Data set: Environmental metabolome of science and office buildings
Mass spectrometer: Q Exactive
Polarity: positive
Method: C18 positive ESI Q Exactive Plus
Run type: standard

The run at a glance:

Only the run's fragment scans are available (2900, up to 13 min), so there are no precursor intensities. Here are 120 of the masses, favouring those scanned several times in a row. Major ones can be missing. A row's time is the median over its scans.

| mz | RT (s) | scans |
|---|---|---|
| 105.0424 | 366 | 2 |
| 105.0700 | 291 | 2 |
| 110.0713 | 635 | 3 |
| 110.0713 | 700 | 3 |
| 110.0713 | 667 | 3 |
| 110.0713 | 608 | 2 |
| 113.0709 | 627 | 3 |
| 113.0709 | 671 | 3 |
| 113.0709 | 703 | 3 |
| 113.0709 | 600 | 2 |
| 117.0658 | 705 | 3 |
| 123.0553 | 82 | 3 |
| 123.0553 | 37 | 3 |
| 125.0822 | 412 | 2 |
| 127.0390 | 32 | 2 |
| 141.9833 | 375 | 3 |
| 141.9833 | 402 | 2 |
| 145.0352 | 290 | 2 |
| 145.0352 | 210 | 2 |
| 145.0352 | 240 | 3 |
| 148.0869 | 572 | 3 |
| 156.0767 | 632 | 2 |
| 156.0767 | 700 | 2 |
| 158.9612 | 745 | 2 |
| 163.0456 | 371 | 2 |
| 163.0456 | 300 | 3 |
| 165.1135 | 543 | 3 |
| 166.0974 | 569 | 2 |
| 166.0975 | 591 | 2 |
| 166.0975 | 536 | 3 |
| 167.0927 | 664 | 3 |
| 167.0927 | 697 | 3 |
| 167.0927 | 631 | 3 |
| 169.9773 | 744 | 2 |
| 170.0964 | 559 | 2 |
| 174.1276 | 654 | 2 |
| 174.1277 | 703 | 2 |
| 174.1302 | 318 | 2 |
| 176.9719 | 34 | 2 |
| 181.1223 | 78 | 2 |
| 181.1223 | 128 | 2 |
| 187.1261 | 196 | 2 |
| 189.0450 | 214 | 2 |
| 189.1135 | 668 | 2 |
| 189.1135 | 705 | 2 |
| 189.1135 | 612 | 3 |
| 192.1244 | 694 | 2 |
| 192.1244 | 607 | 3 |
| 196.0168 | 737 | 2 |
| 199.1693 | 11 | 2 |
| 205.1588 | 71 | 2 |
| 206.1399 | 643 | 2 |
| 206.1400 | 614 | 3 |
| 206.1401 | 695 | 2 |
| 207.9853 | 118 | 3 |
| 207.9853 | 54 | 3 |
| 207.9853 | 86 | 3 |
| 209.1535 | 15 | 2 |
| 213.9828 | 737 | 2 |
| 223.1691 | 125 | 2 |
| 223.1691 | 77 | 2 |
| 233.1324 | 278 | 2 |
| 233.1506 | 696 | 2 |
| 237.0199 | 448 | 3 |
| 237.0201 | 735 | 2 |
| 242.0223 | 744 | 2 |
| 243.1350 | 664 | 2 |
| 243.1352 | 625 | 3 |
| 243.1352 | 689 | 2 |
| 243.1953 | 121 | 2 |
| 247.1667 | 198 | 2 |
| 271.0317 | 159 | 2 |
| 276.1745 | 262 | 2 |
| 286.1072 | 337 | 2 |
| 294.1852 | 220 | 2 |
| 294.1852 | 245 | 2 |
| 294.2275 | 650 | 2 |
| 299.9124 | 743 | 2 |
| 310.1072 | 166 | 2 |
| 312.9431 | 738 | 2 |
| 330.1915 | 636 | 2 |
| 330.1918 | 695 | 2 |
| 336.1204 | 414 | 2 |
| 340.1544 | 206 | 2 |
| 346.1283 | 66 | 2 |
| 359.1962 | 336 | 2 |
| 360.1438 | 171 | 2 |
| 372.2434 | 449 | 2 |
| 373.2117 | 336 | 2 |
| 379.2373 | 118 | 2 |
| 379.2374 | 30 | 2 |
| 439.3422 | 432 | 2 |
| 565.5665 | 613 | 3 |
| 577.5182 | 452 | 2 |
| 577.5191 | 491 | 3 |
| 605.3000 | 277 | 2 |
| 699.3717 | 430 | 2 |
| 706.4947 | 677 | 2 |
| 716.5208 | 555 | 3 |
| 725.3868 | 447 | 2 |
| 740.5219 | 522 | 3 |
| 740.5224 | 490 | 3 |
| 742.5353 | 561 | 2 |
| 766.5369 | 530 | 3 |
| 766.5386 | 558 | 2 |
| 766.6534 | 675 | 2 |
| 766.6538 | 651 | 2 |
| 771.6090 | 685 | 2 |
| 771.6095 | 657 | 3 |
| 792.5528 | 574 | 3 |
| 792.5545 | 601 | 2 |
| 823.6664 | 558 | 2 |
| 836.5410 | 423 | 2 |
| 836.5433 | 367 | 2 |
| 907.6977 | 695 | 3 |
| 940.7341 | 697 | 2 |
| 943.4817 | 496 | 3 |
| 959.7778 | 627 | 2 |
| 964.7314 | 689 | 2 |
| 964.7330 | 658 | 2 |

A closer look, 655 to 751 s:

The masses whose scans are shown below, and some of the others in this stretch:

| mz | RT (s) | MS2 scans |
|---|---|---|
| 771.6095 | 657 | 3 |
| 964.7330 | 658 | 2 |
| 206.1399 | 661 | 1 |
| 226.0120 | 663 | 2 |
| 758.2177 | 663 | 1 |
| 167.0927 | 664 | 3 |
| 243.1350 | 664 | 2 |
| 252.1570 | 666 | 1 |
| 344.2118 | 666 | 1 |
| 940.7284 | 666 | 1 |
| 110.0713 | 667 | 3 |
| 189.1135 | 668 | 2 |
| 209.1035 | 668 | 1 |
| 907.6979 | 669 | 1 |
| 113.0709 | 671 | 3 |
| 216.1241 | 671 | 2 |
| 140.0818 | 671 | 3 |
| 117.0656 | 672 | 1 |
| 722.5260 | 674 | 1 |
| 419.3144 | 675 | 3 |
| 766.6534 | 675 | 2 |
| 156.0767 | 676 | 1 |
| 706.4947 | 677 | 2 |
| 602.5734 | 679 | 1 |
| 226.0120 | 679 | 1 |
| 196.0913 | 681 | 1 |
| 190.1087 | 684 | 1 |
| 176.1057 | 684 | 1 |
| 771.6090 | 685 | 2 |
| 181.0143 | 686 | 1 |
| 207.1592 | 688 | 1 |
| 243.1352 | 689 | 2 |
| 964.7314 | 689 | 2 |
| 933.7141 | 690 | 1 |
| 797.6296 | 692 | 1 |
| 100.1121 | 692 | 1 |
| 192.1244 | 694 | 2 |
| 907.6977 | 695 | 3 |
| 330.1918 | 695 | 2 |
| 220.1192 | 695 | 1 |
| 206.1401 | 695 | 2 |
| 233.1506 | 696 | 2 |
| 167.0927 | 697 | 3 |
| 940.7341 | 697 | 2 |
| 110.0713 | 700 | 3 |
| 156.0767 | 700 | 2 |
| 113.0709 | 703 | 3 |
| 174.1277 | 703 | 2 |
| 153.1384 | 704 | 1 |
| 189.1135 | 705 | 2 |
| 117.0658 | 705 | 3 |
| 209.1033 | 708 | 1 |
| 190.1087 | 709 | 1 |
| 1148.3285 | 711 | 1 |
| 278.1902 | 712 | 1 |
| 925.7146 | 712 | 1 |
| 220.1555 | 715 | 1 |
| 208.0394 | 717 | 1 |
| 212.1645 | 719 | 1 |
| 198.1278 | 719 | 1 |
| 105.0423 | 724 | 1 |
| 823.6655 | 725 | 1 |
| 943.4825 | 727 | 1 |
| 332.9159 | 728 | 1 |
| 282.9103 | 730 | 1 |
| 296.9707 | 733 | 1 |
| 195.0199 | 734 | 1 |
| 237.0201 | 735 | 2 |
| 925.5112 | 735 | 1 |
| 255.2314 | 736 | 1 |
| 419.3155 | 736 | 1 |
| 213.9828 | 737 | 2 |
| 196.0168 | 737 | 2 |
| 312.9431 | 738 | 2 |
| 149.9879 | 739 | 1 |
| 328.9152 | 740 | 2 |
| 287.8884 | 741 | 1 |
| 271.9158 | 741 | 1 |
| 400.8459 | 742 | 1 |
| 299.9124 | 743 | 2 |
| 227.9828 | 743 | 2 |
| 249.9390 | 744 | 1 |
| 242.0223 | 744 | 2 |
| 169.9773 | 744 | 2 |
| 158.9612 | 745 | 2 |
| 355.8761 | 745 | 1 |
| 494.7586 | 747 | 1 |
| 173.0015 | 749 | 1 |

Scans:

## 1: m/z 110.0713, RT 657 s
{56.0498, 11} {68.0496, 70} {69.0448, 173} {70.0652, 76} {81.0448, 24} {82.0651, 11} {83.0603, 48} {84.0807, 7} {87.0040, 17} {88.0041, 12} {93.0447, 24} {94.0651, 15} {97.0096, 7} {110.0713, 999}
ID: Ion formula C5H8N3+; adduct and structure open.
Peak formulas, by exact mass:
- 56.0498: C3H6N+
- 68.0496: C4H6N+
- 69.0448: C3H5N2+
- 70.0652: C4H8N+
- 81.0448: C4H5N2+
- 83.0603: C4H7N2+
- 93.0447: C5H5N2+
- 110.0713: C5H8N3+ (precursor)

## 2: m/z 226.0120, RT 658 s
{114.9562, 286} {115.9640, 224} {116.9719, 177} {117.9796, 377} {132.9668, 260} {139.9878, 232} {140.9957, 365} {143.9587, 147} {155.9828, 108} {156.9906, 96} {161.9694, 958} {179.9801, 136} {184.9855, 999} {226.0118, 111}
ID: Likely inorganic or metal-containing ion.

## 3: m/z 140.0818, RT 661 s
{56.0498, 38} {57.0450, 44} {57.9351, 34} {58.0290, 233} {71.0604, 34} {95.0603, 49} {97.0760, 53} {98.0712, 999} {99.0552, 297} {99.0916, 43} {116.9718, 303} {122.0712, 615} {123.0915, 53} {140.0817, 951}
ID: Likely formula C6H9N3O ([M+H]+, ion C6H10N3O+).
Peak formulas, by exact mass:
- 57.0450: C2H5N2+
- 58.0290: C2H4NO+
- 95.0603: C5H7N2+
- 97.0760: C5H9N2+
- 98.0712: C4H8N3+
- 99.0552: C4H7N2O+
- 122.0712: C6H8N3+
- 140.0817: C6H10N3O+ (precursor)

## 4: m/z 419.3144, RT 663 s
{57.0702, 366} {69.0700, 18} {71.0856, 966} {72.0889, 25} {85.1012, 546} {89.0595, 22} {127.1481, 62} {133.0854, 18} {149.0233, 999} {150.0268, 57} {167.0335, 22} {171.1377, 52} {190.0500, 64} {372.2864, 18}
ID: Likely formula C26H42O4 ([M+H]+, ion C26H43O4+).
Peak formulas, by exact mass:
- 57.0702: C4H9+
- 71.0856: C5H11+
- 85.1012: C6H13+
- 127.1481: C9H19+
- 149.0233: C8H5O3+
- 171.1377: C10H19O2+

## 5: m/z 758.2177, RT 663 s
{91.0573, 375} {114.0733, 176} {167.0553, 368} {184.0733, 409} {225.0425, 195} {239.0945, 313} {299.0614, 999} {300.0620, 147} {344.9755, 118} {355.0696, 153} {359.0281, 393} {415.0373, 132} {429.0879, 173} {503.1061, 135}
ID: Likely siloxane background ion.

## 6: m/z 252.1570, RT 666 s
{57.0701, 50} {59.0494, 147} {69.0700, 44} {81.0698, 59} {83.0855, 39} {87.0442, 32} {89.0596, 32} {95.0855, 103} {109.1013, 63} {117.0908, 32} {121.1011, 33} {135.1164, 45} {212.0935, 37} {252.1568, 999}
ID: Fragments with one fitting formula: 135.1164 C10H15+, 117.0908 C6H13O2+, 109.1013 C8H13+, 95.0855 C7H11+, 89.0596 C4H9O2+, 87.0442 C4H7O2+, 83.0855 C6H11+, 81.0698 C6H9+, 69.0700 C5H9+, 59.0494 C3H7O+, 57.0701 C4H9+. Commonly read as 89.0596 (polyethylene glycol unit), though other structures fit.

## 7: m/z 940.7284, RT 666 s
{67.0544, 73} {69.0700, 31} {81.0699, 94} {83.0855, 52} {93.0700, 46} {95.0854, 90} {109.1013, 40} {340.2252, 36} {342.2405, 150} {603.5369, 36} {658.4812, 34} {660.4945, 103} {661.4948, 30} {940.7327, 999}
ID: Fragments with one fitting formula: 109.1013 C8H13+, 95.0854 C7H11+, 93.0700 C7H9+, 83.0855 C6H11+, 81.0699 C6H9+, 69.0700 C5H9+, 67.0544 C5H7+.

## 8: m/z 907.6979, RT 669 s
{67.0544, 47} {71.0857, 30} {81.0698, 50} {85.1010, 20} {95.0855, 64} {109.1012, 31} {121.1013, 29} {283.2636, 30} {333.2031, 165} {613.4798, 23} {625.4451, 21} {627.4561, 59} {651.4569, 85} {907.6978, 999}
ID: Fragments with one fitting formula: 121.1013 C9H13+, 109.1012 C8H13+, 95.0855 C7H11+, 85.1010 C6H13+, 81.0698 C6H9+, 71.0857 C5H11+, 67.0544 C5H7+.

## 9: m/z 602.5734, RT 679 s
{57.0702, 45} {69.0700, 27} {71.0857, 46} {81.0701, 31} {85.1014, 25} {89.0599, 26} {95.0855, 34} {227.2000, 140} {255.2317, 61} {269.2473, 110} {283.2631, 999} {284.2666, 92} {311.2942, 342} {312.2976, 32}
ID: Tentative composition C36H76NO5+.
Ranked candidates for C36H72O5 [M+NH4]+:
- 0.14 2-[2-(2-tetradecoxyethoxy)ethoxy]ethyl hexadecanoate, CCCCCCCCCCCCCCCC(=O)OCCOCCOCCOCCCCCCCCCCCCCC
- 0.86 none of these
Peak formulas, by exact mass:
- 57.0702: C4H9+
- 71.0857: C5H11+
- 227.2000: C14H27O2+
- 255.2317: C16H31O2+
- 269.2473: C17H33O2+
- 283.2631: C18H35O2+
- 311.2942: C20H39O2+

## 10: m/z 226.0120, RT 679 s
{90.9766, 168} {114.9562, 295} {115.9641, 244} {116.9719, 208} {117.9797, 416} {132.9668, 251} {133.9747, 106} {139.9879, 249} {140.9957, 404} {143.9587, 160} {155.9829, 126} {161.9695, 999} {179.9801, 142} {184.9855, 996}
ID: Likely inorganic or metal-containing ion.

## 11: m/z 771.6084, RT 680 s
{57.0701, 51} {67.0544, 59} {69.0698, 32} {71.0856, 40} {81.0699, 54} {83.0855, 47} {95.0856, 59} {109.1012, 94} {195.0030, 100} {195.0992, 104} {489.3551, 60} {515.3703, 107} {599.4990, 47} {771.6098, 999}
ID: Tentative composition C46H84NaO7+.
Peak formulas, by exact mass:
- 57.0701: C4H9+
- 67.0544: C5H7+
- 69.0698: C5H9+
- 71.0856: C5H11+
- 81.0699: C6H9+
- 83.0855: C6H11+
- 95.0856: C7H11+
- 109.1012: C8H13+
- 195.0992: C9H16NaO3+
- 489.3551: C28H50NaO5+
- 515.3703: C30H52NaO5+
- 599.4990: C37H68NaO4+
- 771.6098: C46H84NaO7+ (precursor)

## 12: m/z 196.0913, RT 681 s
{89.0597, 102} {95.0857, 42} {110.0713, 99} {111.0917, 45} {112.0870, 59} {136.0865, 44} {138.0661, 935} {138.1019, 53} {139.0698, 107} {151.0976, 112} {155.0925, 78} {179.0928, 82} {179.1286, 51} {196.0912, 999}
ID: Fragments with one fitting formula: 112.0870 C5H10N3+, 110.0713 C5H8N3+.

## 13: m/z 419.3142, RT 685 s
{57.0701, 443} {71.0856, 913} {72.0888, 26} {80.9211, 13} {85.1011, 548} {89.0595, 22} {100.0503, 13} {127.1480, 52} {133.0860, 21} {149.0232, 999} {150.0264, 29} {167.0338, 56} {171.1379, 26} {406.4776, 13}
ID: Likely formula C26H42O4 ([M+H]+, ion C26H43O4+). Likely class: Benzene and substituted derivatives.
Peak formulas, by exact mass:
- 57.0701: C4H9+
- 71.0856: C5H11+
- 85.1011: C6H13+
- 127.1480: C9H19+
- 149.0232: C8H5O3+
- 167.0338: C8H7O4+

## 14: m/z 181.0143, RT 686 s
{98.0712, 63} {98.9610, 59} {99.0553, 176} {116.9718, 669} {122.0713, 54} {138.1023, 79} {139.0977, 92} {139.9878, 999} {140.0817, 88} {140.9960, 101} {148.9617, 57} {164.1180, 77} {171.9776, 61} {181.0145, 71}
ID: Probably not a sample metabolite as such: nickel adduct ion, NiC6H9N3+.

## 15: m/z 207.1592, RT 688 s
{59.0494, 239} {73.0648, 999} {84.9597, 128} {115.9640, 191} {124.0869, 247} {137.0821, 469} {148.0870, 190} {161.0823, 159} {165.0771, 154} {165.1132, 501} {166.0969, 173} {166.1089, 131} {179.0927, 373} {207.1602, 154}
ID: Tentative composition C10H23O4+. This spectrum alone may not be enough to confirm it.

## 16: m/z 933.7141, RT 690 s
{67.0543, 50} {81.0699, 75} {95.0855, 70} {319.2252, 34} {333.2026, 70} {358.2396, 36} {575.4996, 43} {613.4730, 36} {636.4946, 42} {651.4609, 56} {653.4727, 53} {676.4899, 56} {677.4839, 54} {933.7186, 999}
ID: Fragments with one fitting formula: 95.0855 C7H11+, 81.0699 C6H9+, 67.0543 C5H7+.

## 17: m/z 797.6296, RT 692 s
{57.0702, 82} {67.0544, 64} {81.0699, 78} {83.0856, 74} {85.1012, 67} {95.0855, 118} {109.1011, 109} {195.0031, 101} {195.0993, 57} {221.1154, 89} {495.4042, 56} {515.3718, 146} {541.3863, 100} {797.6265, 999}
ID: Fragments with one fitting formula: 109.1011 C8H13+, 95.0855 C7H11+, 85.1012 C6H13+, 83.0856 C6H11+, 81.0699 C6H9+, 67.0544 C5H7+, 57.0702 C4H9+.

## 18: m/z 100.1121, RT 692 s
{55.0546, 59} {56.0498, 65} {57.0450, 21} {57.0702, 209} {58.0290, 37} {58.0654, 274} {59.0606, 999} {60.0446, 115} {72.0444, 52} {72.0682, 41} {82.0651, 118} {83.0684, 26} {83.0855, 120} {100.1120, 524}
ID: Likely formula C6H13N ([M+H]+, ion C6H14N+). Some main peaks are unassigned, so the spectrum may be mixed.

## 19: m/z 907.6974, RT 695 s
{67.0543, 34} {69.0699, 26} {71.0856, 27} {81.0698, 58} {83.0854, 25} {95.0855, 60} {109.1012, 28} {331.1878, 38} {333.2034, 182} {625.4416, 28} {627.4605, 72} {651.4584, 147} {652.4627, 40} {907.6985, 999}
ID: Fragments with one fitting formula: 109.1012 C8H13+, 95.0855 C7H11+, 83.0854 C6H11+, 81.0698 C6H9+, 71.0856 C5H11+, 69.0699 C5H9+, 67.0543 C5H7+.

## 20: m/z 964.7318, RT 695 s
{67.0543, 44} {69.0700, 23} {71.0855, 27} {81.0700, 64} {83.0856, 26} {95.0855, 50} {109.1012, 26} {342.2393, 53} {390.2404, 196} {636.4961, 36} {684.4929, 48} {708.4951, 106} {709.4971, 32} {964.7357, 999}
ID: Fragments with one fitting formula: 109.1012 C8H13+, 95.0855 C7H11+, 83.0856 C6H11+, 81.0700 C6H9+, 71.0855 C5H11+, 69.0700 C5H9+, 67.0543 C5H7+.

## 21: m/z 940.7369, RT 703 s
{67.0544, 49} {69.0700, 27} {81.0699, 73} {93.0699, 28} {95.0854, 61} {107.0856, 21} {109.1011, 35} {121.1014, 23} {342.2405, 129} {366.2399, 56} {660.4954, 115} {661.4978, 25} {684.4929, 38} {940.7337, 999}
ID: Fragments with one fitting formula: 121.1014 C9H13+, 109.1011 C8H13+, 107.0856 C8H11+, 95.0854 C7H11+, 93.0699 C7H9+, 81.0699 C6H9+, 69.0700 C5H9+, 67.0544 C5H7+.

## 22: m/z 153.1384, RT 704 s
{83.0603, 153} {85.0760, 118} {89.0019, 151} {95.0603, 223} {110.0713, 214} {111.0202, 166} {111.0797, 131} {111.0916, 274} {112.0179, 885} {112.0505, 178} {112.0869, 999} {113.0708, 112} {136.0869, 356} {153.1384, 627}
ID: Ion formula C9H17N2+; adduct and structure open. Another ion of the same compound would help confirm this. Some main peaks are unassigned, so the spectrum may be mixed.

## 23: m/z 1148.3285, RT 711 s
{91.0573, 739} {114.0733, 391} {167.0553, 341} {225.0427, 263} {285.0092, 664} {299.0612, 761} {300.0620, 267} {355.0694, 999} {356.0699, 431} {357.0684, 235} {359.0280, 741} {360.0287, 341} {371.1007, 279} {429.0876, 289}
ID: Likely siloxane background ion.

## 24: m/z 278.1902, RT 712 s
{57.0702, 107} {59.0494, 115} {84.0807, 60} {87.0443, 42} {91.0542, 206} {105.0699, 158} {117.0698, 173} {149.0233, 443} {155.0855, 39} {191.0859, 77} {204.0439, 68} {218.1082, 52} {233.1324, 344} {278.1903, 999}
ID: Ion formula C20H24N+; adduct and structure open.
Peak formulas, by exact mass:
- 57.0702: C4H9+
- 84.0807: C5H10N+
- 91.0542: C7H7+
- 105.0699: C8H9+
- 117.0698: C9H9+
- 155.0855: C12H11+
- 191.0859: C15H11+
- 218.1082: C17H14+•
- 233.1324: C18H17+
- 278.1903: C20H24N+ (precursor)

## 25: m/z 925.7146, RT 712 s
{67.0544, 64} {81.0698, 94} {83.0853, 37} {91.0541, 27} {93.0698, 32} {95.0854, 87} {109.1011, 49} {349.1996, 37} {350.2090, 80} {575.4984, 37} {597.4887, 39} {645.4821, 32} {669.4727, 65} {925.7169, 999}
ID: Fragments with one fitting formula: 109.1011 C8H13+, 95.0854 C7H11+, 93.0698 C7H9+, 91.0541 C7H7+, 83.0853 C6H11+, 81.0698 C6H9+, 67.0544 C5H7+. Commonly read as 91.0541 (benzyl or tropylium), though other structures fit.

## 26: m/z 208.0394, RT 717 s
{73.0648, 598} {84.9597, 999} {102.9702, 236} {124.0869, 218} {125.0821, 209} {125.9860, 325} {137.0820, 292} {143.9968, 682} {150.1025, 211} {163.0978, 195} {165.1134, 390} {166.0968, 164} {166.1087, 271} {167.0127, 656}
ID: Fragments with one fitting formula: 73.0648 C4H9O+.

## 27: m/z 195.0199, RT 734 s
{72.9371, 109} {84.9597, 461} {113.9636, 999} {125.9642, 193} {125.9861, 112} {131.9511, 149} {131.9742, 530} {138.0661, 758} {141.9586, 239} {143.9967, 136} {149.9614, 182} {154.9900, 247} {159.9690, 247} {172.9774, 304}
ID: Likely inorganic or metal-containing ion. A better scan would help confirm this.

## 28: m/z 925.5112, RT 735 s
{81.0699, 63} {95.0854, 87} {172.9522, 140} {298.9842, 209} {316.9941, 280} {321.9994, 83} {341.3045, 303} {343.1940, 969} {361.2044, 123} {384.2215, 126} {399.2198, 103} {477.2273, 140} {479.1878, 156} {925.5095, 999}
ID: Fragments with one fitting formula: 95.0854 C7H11+, 81.0699 C6H9+.

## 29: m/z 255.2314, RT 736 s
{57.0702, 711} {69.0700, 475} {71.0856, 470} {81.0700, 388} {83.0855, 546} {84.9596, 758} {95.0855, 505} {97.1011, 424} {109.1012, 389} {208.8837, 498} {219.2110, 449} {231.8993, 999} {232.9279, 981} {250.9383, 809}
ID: Ion formula C16H31O2+; adduct and structure open. Some main peaks are unassigned, so the spectrum may be mixed.

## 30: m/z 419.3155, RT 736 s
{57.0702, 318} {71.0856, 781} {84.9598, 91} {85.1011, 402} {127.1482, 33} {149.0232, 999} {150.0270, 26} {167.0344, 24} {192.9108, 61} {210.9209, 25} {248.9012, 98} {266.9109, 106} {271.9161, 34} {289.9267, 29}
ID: Likely formula C26H42O4 ([M+H]+, ion C26H43O4+). Likely class: Benzene and substituted derivatives.
Peak formulas, by exact mass:
- 57.0702: C4H9+
- 71.0856: C5H11+
- 85.1011: C6H13+
- 149.0232: C8H5O3+

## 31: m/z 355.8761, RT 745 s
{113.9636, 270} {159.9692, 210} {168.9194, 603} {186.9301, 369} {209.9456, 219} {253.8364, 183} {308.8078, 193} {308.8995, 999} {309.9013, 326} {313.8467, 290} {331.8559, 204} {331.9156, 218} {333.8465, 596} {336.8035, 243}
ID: Likely inorganic or metal-containing ion.

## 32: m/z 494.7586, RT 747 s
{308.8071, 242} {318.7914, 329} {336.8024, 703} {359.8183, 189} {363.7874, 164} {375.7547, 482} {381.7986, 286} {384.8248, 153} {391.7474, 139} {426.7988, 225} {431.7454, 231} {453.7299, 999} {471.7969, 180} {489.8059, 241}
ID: Likely inorganic or metal-containing ion.

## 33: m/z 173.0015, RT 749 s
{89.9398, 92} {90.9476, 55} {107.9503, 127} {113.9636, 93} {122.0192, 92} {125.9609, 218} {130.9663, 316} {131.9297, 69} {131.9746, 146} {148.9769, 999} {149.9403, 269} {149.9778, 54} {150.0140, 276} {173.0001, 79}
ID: Likely inorganic or metal-containing ion.

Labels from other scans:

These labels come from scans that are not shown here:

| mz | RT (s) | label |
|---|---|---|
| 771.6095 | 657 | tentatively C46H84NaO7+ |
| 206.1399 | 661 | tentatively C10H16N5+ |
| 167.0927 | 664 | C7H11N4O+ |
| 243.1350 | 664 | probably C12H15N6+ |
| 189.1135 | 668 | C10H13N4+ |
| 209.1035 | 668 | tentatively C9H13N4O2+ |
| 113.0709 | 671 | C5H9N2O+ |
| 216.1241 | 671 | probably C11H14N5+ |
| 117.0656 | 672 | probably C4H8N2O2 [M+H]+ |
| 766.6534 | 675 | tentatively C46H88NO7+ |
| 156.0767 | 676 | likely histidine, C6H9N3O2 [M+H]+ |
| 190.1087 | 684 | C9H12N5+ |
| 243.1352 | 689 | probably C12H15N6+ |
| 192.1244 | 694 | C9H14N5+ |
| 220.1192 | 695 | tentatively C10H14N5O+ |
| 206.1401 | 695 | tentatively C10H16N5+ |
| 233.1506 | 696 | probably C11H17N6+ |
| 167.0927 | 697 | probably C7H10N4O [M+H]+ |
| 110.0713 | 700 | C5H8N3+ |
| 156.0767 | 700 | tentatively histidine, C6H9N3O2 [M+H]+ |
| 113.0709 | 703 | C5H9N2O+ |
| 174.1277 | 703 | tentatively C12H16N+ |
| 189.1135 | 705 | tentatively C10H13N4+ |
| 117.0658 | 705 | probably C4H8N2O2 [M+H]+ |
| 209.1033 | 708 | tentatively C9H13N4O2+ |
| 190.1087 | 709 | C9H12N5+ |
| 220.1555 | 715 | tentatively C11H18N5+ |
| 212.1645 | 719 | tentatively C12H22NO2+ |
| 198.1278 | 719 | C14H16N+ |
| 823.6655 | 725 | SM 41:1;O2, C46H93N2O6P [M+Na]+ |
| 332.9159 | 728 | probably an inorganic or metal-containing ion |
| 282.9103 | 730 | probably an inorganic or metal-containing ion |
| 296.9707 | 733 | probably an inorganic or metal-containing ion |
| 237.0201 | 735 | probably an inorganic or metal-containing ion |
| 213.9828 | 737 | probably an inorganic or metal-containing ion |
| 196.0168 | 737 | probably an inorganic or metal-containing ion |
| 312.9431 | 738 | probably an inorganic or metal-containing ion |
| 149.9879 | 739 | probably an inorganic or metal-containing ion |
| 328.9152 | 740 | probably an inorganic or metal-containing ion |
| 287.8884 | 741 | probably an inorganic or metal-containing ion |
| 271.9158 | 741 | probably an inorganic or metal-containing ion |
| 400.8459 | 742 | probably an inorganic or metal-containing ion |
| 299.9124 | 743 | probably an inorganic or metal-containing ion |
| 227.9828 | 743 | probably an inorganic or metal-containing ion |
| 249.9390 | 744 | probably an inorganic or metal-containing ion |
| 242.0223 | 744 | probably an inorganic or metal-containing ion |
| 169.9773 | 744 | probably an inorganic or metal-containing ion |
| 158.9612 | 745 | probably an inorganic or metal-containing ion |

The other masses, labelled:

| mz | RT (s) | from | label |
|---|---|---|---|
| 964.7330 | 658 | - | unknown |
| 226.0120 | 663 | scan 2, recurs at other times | probably an inorganic or metal-containing ion (perhaps background, or a peak's tail) |
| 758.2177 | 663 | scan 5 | probably a siloxane background ion |
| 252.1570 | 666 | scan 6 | unknown |
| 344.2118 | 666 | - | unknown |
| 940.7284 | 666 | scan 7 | unknown |
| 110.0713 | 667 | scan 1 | C5H8N3+ |
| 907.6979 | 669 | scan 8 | unknown |
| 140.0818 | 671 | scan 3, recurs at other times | probably C6H9N3O [M+H]+ (perhaps background, or a peak's tail) |
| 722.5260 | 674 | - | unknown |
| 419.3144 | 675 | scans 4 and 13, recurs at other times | probably C26H42O4 [M+H]+ (perhaps background, or a peak's tail) |
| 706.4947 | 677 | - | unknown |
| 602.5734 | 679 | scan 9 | tentatively C36H76NO5+ |
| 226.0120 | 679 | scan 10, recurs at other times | probably an inorganic or metal-containing ion (perhaps background, or a peak's tail) |
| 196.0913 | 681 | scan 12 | unknown |
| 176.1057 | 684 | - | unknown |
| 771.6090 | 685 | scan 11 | tentatively C46H84NaO7+ |
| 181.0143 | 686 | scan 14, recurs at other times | probably a nickel adduct ion (perhaps background, or a peak's tail) |
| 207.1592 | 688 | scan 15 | tentatively C10H23O4+ |
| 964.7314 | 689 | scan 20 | unknown |
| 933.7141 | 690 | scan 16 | unknown |
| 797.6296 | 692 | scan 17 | unknown |
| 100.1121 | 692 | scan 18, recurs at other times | probably C6H13N [M+H]+ (the spectrum may be mixed) (perhaps background, or a peak's tail) |
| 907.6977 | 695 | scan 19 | unknown |
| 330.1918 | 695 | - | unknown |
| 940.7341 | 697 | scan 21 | unknown |
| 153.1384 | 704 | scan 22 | probably C9H17N2+ (the spectrum may be mixed) |
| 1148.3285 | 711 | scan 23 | probably a siloxane background ion |
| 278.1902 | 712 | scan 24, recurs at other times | C20H24N+ (perhaps background, or a peak's tail) |
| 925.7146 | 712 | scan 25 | unknown |
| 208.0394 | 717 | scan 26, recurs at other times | unknown (perhaps background, or a peak's tail) |
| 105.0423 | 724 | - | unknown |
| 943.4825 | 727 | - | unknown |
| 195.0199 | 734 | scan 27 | probably an inorganic or metal-containing ion |
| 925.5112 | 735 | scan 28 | unknown |
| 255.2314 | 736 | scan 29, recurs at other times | probably C16H31O2+ (the spectrum may be mixed) (perhaps background, or a peak's tail) |
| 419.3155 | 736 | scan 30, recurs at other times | probably C26H42O4 [M+H]+ (perhaps background, or a peak's tail) |
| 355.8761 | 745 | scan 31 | probably an inorganic or metal-containing ion |
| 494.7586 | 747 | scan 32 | probably an inorganic or metal-containing ion |
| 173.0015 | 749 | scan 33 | probably an inorganic or metal-containing ion |